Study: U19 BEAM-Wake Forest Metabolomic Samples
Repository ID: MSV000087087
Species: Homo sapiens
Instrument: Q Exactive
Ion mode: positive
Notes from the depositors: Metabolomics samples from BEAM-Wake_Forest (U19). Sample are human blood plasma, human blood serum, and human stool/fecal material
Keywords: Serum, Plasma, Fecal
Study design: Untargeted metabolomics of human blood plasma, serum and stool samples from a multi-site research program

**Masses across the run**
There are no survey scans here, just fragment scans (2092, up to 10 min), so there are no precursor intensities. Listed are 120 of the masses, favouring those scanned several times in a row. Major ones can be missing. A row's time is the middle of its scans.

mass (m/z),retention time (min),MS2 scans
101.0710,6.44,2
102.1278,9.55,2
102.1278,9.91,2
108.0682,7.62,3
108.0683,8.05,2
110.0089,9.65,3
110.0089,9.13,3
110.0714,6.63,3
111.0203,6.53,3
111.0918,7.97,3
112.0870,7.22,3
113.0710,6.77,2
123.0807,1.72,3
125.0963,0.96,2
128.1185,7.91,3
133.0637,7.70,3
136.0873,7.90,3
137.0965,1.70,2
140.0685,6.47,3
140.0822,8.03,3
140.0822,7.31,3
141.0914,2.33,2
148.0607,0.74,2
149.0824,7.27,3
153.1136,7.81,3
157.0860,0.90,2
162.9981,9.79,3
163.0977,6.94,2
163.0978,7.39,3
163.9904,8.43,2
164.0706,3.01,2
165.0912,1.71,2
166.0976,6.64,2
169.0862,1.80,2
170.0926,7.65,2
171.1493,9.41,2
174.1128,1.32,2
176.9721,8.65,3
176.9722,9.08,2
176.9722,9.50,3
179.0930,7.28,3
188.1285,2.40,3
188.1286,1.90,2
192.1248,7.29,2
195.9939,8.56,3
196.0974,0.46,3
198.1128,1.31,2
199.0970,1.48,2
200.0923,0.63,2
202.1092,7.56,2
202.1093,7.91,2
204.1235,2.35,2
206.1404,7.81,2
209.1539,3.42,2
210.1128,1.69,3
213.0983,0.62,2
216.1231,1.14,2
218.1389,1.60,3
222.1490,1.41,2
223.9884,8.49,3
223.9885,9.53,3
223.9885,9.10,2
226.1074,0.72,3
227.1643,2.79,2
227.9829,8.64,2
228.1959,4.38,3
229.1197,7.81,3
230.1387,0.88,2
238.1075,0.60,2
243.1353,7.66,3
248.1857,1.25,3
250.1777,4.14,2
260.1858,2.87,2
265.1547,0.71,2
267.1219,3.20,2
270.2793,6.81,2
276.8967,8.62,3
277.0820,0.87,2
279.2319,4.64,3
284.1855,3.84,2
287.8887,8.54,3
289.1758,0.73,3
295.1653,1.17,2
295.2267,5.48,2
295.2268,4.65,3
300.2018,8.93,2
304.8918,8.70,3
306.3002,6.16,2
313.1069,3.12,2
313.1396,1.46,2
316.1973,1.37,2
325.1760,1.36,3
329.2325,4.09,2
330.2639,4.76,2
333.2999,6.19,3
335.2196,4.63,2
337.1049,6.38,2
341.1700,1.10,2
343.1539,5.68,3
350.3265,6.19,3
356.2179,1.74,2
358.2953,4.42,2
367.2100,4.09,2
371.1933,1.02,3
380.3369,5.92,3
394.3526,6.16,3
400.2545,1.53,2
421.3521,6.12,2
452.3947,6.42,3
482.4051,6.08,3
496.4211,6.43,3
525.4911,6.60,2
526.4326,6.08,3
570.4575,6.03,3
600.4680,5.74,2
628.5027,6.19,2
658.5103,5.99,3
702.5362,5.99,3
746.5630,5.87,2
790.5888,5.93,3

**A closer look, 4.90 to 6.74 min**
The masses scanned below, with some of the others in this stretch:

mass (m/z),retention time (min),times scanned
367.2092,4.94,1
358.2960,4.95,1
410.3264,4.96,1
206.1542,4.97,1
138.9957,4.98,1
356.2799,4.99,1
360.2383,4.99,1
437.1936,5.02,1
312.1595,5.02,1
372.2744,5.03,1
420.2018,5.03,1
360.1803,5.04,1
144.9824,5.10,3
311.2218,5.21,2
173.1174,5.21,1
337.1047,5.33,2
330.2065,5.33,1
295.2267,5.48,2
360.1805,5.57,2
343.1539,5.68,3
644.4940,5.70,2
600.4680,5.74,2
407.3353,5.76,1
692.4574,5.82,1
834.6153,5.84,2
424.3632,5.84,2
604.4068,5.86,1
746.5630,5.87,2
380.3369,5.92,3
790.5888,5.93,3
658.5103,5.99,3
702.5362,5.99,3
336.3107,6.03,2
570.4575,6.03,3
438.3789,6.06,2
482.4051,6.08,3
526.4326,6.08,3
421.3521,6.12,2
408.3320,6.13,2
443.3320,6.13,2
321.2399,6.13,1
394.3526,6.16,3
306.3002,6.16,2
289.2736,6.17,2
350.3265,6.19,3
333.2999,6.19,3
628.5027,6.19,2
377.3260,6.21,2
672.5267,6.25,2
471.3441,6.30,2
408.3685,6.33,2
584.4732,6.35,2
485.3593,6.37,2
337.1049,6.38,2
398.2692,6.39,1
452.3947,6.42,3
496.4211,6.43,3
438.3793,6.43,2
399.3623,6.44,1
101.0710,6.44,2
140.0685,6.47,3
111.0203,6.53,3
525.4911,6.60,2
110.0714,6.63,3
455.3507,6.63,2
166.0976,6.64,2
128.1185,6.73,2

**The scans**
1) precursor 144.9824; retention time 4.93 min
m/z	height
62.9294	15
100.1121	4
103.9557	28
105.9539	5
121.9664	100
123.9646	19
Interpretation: Reads as inorganic or metal-containing ion.

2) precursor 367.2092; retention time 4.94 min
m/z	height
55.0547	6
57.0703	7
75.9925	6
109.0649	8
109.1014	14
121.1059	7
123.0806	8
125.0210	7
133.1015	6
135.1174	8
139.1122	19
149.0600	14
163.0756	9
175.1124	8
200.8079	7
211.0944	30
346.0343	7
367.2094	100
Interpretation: Best ion formula, uncertain: C18H32NaO6+. A better scan would help confirm this.
Annotated peaks: 367.2094 C18H32NaO6+ (precursor); 211.0944 C9H16NaO4+; 175.1124 C12H15O+; 163.0756 C10H11O2+; 149.0600 C9H9O2+; 139.1122 C9H15O+; 135.1174 C10H15+; 133.1015 C10H13+; 125.0210 C4H6NaO3+; 123.0806 C8H11O+; 109.1014 C8H13+; 109.0649 C7H9O+; 57.0703 C4H9+; 55.0547 C4H7+

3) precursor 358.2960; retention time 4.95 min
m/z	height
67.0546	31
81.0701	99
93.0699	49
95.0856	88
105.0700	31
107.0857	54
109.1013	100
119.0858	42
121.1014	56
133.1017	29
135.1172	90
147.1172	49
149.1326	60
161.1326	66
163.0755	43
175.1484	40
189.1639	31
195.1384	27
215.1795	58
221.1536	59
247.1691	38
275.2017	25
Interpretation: Likely formula C20H36O4 ([M+NH4]+, ion C20H40NO4+). A better scan would help confirm this.
Annotated peaks: 195.1384 C12H19O2+; 189.1639 C14H21+; 175.1484 C13H19+; 163.0755 C10H11O2+; 161.1326 C12H17+; 149.1326 C11H17+; 147.1172 C11H15+; 135.1172 C10H15+; 133.1017 C10H13+; 121.1014 C9H13+; 119.0858 C9H11+; 109.1013 C8H13+; 107.0857 C8H11+; 105.0700 C8H9+; 95.0856 C7H11+; 93.0699 C7H9+; 81.0701 C6H9+; 67.0546 C5H7+

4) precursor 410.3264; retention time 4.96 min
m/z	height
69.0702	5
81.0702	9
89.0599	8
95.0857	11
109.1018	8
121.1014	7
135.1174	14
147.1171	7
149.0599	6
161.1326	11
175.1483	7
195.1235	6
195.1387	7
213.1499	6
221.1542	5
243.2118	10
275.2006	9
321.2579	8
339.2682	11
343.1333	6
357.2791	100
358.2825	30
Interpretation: Likely formula C24H40O4 ([M+NH4]+, ion C24H44NO4+).
Annotated peaks: 357.2791 C24H37O2+ loss of 2 H2O + NH3; 339.2682 C24H35O+; 321.2579 C24H33+; 221.1542 C14H21O2+; 195.1387 C12H19O2+; 175.1483 C13H19+; 161.1326 C12H17+; 149.0599 C9H9O2+; 147.1171 C11H15+; 135.1174 C10H15+; 121.1014 C9H13+; 109.1018 C8H13+; 95.0857 C7H11+; 81.0702 C6H9+; 69.0702 C5H9+
Candidates for C24H40O4 [M+NH4]+, with the chance of each: Deoxycholic acid, CC(CCC(=O)O)C1CCC2C3CCC4CC(O)CCC4(C)C3CC(O)C12C, p=0.20; Hyodeoxycholic acid, CC(CCC(=O)O)C1CCC2C3CC(O)C4CC(O)CCC4(C)C3CCC12C, p=0.15; ChenoDeoxyCholic acid, CC(CCC(=O)O)C1CCC2C3C(O)CC4CC(O)CCC4(C)C3CCC12C, p=0.11; CC(CCC(=O)O)C1CCC2C3CCC4CC(O)CCC4(C)C3C(O)CC12C, p=0.07; 1beta,3alpha-Dihydroxy-5beta-cholan-24-oic Acid, CC(CCC(=O)O)C1CCC2C3CCC4CC(O)CC(O)C4(C)C3CCC12C, p=0.04; something else, p=0.43

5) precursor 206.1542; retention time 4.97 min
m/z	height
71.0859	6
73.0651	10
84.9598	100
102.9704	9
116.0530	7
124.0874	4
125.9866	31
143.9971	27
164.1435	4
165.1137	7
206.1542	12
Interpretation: Best ion formula, uncertain: C13H20NO+. A better scan would help confirm this. Some main peaks are unassigned, so the spectrum may be mixed.

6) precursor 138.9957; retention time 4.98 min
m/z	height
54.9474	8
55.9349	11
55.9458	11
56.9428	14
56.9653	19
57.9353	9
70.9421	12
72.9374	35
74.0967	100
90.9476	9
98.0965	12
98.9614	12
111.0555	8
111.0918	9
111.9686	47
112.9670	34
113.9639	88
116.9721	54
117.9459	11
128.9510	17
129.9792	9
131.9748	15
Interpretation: Reads as inorganic or metal-containing ion.

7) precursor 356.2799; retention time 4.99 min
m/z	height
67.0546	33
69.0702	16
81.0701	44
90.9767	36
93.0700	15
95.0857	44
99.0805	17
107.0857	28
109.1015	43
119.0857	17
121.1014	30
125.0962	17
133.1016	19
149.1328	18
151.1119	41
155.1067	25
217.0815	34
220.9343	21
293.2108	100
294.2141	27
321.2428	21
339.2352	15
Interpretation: Best ion formula, uncertain: C20H38NO4+.
Annotated peaks: 321.2428 C20H33O3+ loss of H2O + NH3; 293.2108 C18H29O3+; 155.1067 C9H15O2+; 151.1119 C10H15O+; 149.1328 C11H17+; 133.1016 C10H13+; 125.0962 C8H13O+; 121.1014 C9H13+; 119.0857 C9H11+; 109.1015 C8H13+; 107.0857 C8H11+; 99.0805 C6H11O+; 95.0857 C7H11+; 93.0700 C7H9+; 81.0701 C6H9+; 69.0702 C5H9+; 67.0546 C5H7+

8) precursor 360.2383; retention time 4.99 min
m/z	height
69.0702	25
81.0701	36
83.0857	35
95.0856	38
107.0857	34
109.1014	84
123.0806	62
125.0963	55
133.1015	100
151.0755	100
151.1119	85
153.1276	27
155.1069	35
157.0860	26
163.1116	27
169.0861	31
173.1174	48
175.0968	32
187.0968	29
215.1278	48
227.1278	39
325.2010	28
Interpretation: Likely formula C18H30O6 ([M+NH4]+, ion C18H34NO6+).
Annotated peaks: 325.2010 C18H29O5+ loss of H2O + NH3; 227.1278 C12H19O4+; 215.1278 C11H19O4+; 187.0968 C9H15O4+; 175.0968 C8H15O4+; 173.1174 C9H17O3+; 169.0861 C9H13O3+; 163.1116 C11H15O+; 157.0860 C8H13O3+; 155.1069 C9H15O2+; 153.1276 C10H17O+; 151.1119 C10H15O+; 151.0755 C9H11O2+; 133.1015 C10H13+; 125.0963 C8H13O+; 123.0806 C8H11O+; 109.1014 C8H13+; 107.0857 C8H11+; 95.0856 C7H11+; 83.0857 C6H11+; 81.0701 C6H9+; 69.0702 C5H9+

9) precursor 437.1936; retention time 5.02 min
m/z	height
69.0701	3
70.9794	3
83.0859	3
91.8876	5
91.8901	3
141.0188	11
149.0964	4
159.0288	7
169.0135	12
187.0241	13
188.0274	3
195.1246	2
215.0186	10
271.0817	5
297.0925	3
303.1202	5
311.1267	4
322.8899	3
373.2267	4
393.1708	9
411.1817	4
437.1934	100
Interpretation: Best ion formula, uncertain: C24H30NaO6+. A better scan would help confirm this.
Annotated peaks: 437.1934 C24H30NaO6+ (precursor); 311.1267 C17H20NaO4+; 303.1202 C15H20NaO5+; 187.0241 C7H7O6+; 169.0135 C7H5O5+; 159.0288 C6H7O5+; 149.0964 C10H13O+; 141.0188 C6H5O4+; 83.0859 C6H11+; 69.0701 C5H9+

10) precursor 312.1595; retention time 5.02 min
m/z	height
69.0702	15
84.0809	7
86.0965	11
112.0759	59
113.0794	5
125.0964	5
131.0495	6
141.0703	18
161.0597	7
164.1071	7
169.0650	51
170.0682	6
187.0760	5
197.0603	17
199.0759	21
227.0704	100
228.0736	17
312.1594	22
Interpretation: Likely Piperettine, O=C(C=CC=CC=Cc1ccc2c(c1)OCO2)N1CCCCC1 (C19H21NO3, [M+H]+).
Annotated peaks: 312.1594 C19H22NO3+ (precursor); 227.0704 C14H11O3+ (piece *C(=O)C=CC=CC=Cc1ccc2c(c1)OCO2); 199.0759 C13H11O2+ (piece *C=CC=CC=Cc1ccc2c(c1)OCO2); 197.0603 C13H9O2+; 187.0760 C12H11O2+; 169.0650 C12H9O+; 164.1071 C10H14NO+ (piece *C=CC=CC(=O)N1CCCCC1); 161.0597 C10H9O2+; 141.0703 C11H9+; 131.0495 C9H7O+; 125.0964 C8H13O+; 112.0759 C6H10NO+ (piece *C(=O)N1CCCCC1); 86.0965 C5H12N+ (piece *N1CCCCC1); 84.0809 C5H10N+ tetrahydropyridinium (piperidine type); 69.0702 C5H9+
Candidates for C19H21NO3 [M+H]+, with the chance of each: Piperettine, O=C(C=CC=CC=Cc1ccc2c(c1)OCO2)N1CCCCC1, p=0.72; something else, p=0.28

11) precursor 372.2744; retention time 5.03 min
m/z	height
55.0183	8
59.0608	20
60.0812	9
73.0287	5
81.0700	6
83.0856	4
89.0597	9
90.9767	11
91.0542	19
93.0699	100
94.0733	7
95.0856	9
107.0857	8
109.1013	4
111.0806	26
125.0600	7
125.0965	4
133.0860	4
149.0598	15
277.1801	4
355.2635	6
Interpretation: Best ion formula, uncertain: C20H38NO5+.
Annotated peaks: 277.1801 C17H25O3+; 149.0598 C9H9O2+; 125.0965 C8H13O+; 125.0600 C7H9O2+; 111.0806 C7H11O+; 109.1013 C8H13+; 107.0857 C8H11+; 95.0856 C7H11+; 93.0699 C7H9+; 91.0542 C7H7+; 83.0856 C6H11+; 81.0700 C6H9+; 73.0287 C3H5O2+; 55.0183 C3H3O+

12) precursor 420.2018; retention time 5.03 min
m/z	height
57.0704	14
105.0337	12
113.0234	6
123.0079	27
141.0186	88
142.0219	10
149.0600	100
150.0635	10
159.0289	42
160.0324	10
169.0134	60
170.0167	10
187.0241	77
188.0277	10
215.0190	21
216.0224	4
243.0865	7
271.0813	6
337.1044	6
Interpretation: Likely 2-[2-[2-(2-benzoyloxyethoxy)ethoxy]ethoxy]ethyl benzoate, O=C(OCCOCCOCCOCCOC(=O)c1ccccc1)c1ccccc1 (C22H26O7, [M+NH4]+).
Annotated peaks: 271.0813 C12H15O7+; 243.0865 C11H15O6+; 215.0190 C8H7O7+; 187.0241 C7H7O6+; 169.0134 C7H5O5+; 159.0289 C6H7O5+; 149.0600 C9H9O2+ (piece *CCOC(=O)c1ccccc1); 141.0186 C6H5O4+; 113.0234 C5H5O3+; 105.0337 C7H5O+ benzoyl; 57.0704 C4H9+
Candidates for C22H26O7 [M+NH4]+, with the chance of each: 2-[2-[2-(2-benzoyloxyethoxy)ethoxy]ethoxy]ethyl benzoate, O=C(OCCOCCOCCOCCOC(=O)c1ccccc1)c1ccccc1, p=0.72; something else, p=0.28

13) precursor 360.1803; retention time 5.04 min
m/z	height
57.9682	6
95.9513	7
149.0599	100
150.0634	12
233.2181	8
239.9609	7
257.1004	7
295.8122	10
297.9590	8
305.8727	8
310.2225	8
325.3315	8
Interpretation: Best ion formula, uncertain: C20H26NO5+.
Annotated peaks: 149.0599 C9H9O2+

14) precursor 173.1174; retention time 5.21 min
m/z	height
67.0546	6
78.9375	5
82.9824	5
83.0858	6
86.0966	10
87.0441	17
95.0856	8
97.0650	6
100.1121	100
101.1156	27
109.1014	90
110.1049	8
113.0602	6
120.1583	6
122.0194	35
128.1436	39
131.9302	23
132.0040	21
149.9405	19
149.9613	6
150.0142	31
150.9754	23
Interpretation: Likely formula C9H16O3 ([M+H]+, ion C9H17O3+). Some main peaks are unassigned, so the spectrum may be mixed.

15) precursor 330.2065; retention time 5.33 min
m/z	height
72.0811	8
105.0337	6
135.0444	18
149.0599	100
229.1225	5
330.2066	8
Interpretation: Composition C20H28NO3+; not identified further.
Annotated peaks: 330.2066 C20H28NO3+ (precursor); 229.1225 C15H17O2+; 149.0599 C9H9O2+; 135.0444 C8H7O2+; 105.0337 C7H5O+; 72.0811 C4H10N+

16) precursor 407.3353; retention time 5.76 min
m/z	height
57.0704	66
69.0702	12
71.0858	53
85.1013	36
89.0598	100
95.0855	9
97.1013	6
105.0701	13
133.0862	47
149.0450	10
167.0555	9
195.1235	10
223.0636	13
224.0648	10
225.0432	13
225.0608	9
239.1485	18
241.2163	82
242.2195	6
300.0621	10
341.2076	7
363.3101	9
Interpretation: Composition C22H47O6+; not identified further.
Annotated peaks: 363.3101 C20H43O5+ loss of C2H4O; 239.1485 C10H23O6+; 195.1235 C8H19O5+; 167.0555 C5H11O6+; 149.0450 C5H9O5+; 105.0701 C8H9+; 97.1013 C7H13+; 95.0855 C7H11+; 85.1013 C6H13+; 71.0858 C5H11+; 69.0702 C5H9+; 57.0704 C4H9+

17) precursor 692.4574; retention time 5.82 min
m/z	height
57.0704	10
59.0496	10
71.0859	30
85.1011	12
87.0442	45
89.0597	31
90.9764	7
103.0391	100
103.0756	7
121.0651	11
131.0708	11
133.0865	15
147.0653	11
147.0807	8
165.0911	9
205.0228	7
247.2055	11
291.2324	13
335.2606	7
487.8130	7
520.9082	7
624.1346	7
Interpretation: Tentatively CCCCCCCCCc1ccc(OCCOCCOCCOCCOCCOCCOCCOCCOCCOCC(=O)O)cc1 or a related isomer (C35H62O12, [M+NH4]+).
Annotated peaks: 291.2324 C19H31O2+; 247.2055 C17H27O+; 165.0911 C10H13O2+; 147.0807 C10H11O+; 147.0653 C6H11O4+; 133.0865 C6H13O3+; 131.0708 C6H11O3+; 121.0651 C8H9O+; 103.0756 C5H11O2+; 103.0391 C4H7O3+; 89.0597 C4H9O2+; 87.0442 C4H7O2+; 85.1011 C6H13+; 71.0859 C5H11+; 59.0496 C3H7O+; 57.0704 C4H9+
Candidates for C35H62O12 [M+NH4]+, with the chance of each: CCCCCCCCCc1ccc(OCCOCCOCCOCCOCCOCCOCCOCCOCCOCC(=O)O)cc1, p=0.42; CCC(C)CCC(CC)c1ccc(OCCOCCOCCOCCOCCOCCOCCOCCOCCOCC(=O)O)cc1, p=0.06; something else, p=0.52

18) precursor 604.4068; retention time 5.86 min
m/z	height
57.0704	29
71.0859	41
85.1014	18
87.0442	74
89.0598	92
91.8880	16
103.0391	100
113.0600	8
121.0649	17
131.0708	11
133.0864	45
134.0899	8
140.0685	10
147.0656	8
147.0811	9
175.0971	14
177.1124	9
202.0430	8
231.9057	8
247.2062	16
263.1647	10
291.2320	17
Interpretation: Likely formula C31H54O10 ([M+NH4]+, ion C31H58NO10+).
Annotated peaks: 291.2320 C19H31O2+; 263.1647 C16H23O3+; 247.2062 C17H27O+; 177.1124 C8H17O4+; 175.0971 C8H15O4+; 147.0811 C10H11O+; 147.0656 C6H11O4+; 133.0864 C6H13O3+; 131.0708 C6H11O3+; 121.0649 C8H9O+; 113.0600 C6H9O2+; 103.0391 C4H7O3+; 89.0598 C4H9O2+; 87.0442 C4H7O2+; 85.1014 C6H13+; 71.0859 C5H11+; 57.0704 C4H9+
Candidates for C31H54O10 [M+NH4]+, with the chance of each: CCCCCCCCCc1ccc(OCCOCCOCCOCCOCCOCCOCCOCC(=O)O)cc1, p=0.50; CCC(C)CCC(CC)c1ccc(OCCOCCOCCOCCOCCOCCOCCOCC(=O)O)cc1, p=0.07; something else, p=0.43

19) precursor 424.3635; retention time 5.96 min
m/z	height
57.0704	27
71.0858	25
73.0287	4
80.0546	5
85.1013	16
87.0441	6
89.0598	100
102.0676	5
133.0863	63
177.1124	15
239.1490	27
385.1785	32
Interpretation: [M+NH4]+ of C22H46O6; probably Laureth-5, CCCCCCCCCCCCOCCOCCOCCOCCOCCO or a near isomer.
Annotated peaks: 239.1490 C10H23O6+; 87.0441 C4H7O2+; 85.1013 C6H13+; 73.0287 C3H5O2+; 71.0858 C5H11+; 57.0704 C4H9+
Candidates for C22H46O6 [M+NH4]+, with the chance of each: Laureth-5, CCCCCCCCCCCCOCCOCCOCCOCCOCCO, p=0.47; CCCCCCCCCCC(C)OCCOCCOCCOCCOCCO, p=0.17; CCCCCCCCCC(CC)OCCOCCOCCOCCOCCO, p=0.09; CCCCCCCC(CCCC)OCCOCCOCCOCCOCCO, p=0.04; something else, p=0.23

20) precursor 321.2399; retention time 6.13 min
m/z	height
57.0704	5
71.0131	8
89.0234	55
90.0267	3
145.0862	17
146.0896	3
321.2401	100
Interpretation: Likely formula C18H34O3 ([M+Na]+, ion C18H34NaO3+). This ion alone may not settle the call.
Annotated peaks: 321.2401 C18H34NaO3+ (precursor); 145.0862 C7H13O3+; 89.0234 C3H5O3+; 71.0131 C3H3O2+; 57.0704 C4H9+

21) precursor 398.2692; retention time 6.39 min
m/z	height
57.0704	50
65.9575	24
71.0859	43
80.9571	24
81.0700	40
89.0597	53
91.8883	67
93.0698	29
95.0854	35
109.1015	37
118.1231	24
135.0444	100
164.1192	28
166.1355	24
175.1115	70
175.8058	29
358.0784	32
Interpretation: Best ion formula, uncertain: C25H36NO3+.
Annotated peaks: 175.1115 C12H15O+; 164.1192 C11H16O+•; 135.0444 C8H7O2+; 118.1231 C6H16NO+; 109.1015 C8H13+; 95.0854 C7H11+; 93.0698 C7H9+; 81.0700 C6H9+; 71.0859 C5H11+; 57.0704 C4H9+

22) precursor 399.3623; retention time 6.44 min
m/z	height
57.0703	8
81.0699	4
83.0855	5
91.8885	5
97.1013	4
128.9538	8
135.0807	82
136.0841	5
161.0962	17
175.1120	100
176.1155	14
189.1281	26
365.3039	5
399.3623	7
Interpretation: Composition C28H47O+; not identified further.
Annotated peaks: 399.3623 C28H47O+ (precursor); 189.1281 C13H17O+; 175.1120 C12H15O+; 161.0962 C11H13O+; 135.0807 C9H11O+; 97.1013 C7H13+; 83.0855 C6H11+; 81.0699 C6H9+; 57.0703 C4H9+
Candidates, with the chance of each: CC(=CCCC1(C)CCc2ccc(C)c(C)c2O1)CCCC(C)CCCC(C)C as [M+H]+, p=0.15; Beta-tocopherol, Cc1cc(O)c(C)c2c1OC(C)(CCCC(C)CCCC(C)CCCC(C)C)CC2 as [M+H-H2O]+, p=0.04; something else, p=0.81

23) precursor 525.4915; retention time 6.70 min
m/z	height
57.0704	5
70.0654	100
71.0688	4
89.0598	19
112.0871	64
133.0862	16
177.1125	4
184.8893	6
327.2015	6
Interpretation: Low-mass fragments fit 133.0862 C6H13O3+, 112.0871 C5H10N3+, 89.0598 C4H9O2+, 70.0654 C4H8N+. Often a marker: 133.0862 (polyethylene glycol unit), 89.0598 (polyethylene glycol unit), 70.0654 (proline immonium); isomers are possible.

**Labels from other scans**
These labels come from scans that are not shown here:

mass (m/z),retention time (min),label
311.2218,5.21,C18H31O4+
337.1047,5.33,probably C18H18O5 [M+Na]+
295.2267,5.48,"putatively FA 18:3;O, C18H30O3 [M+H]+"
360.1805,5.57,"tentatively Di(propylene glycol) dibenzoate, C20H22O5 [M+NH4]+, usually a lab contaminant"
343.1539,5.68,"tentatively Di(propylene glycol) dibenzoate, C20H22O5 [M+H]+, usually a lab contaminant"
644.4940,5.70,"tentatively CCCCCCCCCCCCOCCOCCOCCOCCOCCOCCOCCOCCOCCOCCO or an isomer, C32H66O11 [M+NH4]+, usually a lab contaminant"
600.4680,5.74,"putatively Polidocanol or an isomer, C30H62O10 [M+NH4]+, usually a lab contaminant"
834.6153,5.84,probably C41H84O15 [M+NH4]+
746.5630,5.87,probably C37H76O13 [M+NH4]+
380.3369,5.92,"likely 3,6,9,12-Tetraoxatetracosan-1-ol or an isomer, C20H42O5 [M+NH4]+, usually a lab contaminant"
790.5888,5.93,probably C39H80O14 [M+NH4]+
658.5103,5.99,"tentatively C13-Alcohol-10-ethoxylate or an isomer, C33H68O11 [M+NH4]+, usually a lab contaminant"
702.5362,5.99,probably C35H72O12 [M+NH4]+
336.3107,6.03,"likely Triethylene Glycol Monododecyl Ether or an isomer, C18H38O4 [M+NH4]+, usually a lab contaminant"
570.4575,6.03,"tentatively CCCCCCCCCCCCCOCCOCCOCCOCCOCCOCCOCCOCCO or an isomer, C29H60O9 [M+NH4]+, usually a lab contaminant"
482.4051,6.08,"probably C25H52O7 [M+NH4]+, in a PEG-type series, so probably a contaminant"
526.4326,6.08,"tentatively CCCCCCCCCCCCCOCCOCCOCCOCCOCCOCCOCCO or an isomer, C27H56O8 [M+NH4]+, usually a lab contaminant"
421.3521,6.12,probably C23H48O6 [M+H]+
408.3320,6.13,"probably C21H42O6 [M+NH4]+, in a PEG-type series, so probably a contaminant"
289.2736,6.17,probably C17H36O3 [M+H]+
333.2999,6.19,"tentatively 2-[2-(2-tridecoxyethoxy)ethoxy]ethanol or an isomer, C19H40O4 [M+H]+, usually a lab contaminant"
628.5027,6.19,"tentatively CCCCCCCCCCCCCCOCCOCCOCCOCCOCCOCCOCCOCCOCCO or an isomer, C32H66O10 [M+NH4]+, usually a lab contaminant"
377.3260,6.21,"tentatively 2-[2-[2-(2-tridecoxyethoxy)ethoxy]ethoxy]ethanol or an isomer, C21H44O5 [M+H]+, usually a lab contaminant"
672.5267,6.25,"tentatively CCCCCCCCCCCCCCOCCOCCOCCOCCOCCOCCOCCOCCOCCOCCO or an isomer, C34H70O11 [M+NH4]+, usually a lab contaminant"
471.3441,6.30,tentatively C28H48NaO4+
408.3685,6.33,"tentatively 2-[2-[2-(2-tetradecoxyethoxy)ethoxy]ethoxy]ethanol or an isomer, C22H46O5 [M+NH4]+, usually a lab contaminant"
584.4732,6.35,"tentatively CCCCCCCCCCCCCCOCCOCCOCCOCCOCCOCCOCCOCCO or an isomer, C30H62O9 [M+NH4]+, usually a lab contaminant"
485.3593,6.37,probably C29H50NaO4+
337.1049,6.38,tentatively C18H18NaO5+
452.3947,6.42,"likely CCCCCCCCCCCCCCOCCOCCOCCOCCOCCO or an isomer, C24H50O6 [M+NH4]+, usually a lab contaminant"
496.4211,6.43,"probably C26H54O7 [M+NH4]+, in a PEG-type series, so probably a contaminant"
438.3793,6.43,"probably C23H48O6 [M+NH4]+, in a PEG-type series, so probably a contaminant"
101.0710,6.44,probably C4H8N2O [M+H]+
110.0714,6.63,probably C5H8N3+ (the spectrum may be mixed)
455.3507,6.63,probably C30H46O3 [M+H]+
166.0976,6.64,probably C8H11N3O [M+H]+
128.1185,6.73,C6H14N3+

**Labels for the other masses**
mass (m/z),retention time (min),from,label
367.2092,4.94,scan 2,tentatively C18H32NaO6+
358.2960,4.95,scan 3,probably C20H36O4 [M+NH4]+
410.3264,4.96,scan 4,probably C24H40O4 [M+NH4]+
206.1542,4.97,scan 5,tentatively C13H20NO+ (the spectrum may be mixed)
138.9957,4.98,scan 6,probably an inorganic or metal-containing ion
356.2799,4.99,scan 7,tentatively C20H38NO4+
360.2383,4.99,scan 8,probably C18H30O6 [M+NH4]+
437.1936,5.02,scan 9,tentatively C24H30NaO6+
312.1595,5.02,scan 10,"likely Piperettine, C19H21NO3 [M+H]+"
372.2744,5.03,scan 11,tentatively C20H38NO5+
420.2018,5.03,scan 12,"likely 2-[2-[2-(2-benzoyloxyethoxy)ethoxy]ethoxy]ethyl benzoate, C22H26O7 [M+NH4]+, usually a lab contaminant"
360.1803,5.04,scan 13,tentatively C20H26NO5+
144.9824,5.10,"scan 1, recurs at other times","probably an inorganic or metal-containing ion (perhaps background, or a peak's tail)"
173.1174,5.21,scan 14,probably C9H16O3 [M+H]+ (the spectrum may be mixed)
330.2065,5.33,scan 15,C20H28NO3+
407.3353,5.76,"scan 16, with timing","probably [M+H]+ of the molecule that gives 424.3632 (likely Laureth-5 or an isomer), usually a lab contaminant"
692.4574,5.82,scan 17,"tentatively CCCCCCCCCc1ccc(OCCOCCOCCOCCOCCOCCOCCOCCOCCOCC(=O)O)cc1 or an isomer, C35H62O12 [M+NH4]+, usually a lab contaminant"
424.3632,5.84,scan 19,"likely Laureth-5 or an isomer, C22H46O6 [M+NH4]+, usually a lab contaminant"
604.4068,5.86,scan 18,probably C31H54O10 [M+NH4]+
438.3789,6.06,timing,probably [M+NH4]+ of the molecule that gives 421.3521 (C23H48O6)
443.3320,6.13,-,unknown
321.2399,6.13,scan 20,probably C18H34O3 [M+Na]+
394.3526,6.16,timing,"probably [M+NH4]+ of the molecule that gives 377.3260 (C21H44O5), usually a lab contaminant"
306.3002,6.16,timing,probably [M+NH4]+ of the molecule that gives 289.2736 (C17H36O3)
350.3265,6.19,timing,"probably [M+NH4]+ of the molecule that gives 333.2999 (tentatively 2-[2-(2-tridecoxyethoxy)ethoxy]ethanol or an isomer), usually a lab contaminant"
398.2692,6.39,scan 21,tentatively C25H36NO3+
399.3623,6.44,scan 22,C28H47O+
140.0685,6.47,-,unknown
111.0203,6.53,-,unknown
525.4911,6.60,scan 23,unknown

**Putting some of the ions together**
- At 5.84 min, 2 masses probably come from one molecule, likely Laureth-5 or an isomer (C22H46O6), usually a lab contaminant: 424.3632 [M+NH4]+ and 407.3353 [M+H]+.
- At 6.12 min, 2 masses probably come from one molecule, C23H48O6: 421.3521 [M+H]+ and 438.3789 [M+NH4]+.
- At 6.17 min, 2 masses probably come from one molecule, C17H36O3: 289.2736 [M+H]+ and 306.3002 [M+NH4]+.
- At 6.19 min, 2 masses probably come from one molecule, tentatively 2-[2-(2-tridecoxyethoxy)ethoxy]ethanol or an isomer (C19H40O4), usually a lab contaminant: 333.2999 [M+H]+ and 350.3265 [M+NH4]+.
- At 6.21 min, 2 masses probably come from one molecule, tentatively 2-[2-[2-(2-tridecoxyethoxy)ethoxy]ethoxy]ethanol or an isomer (C21H44O5), usually a lab contaminant: 377.3260 [M+H]+ and 394.3526 [M+NH4]+.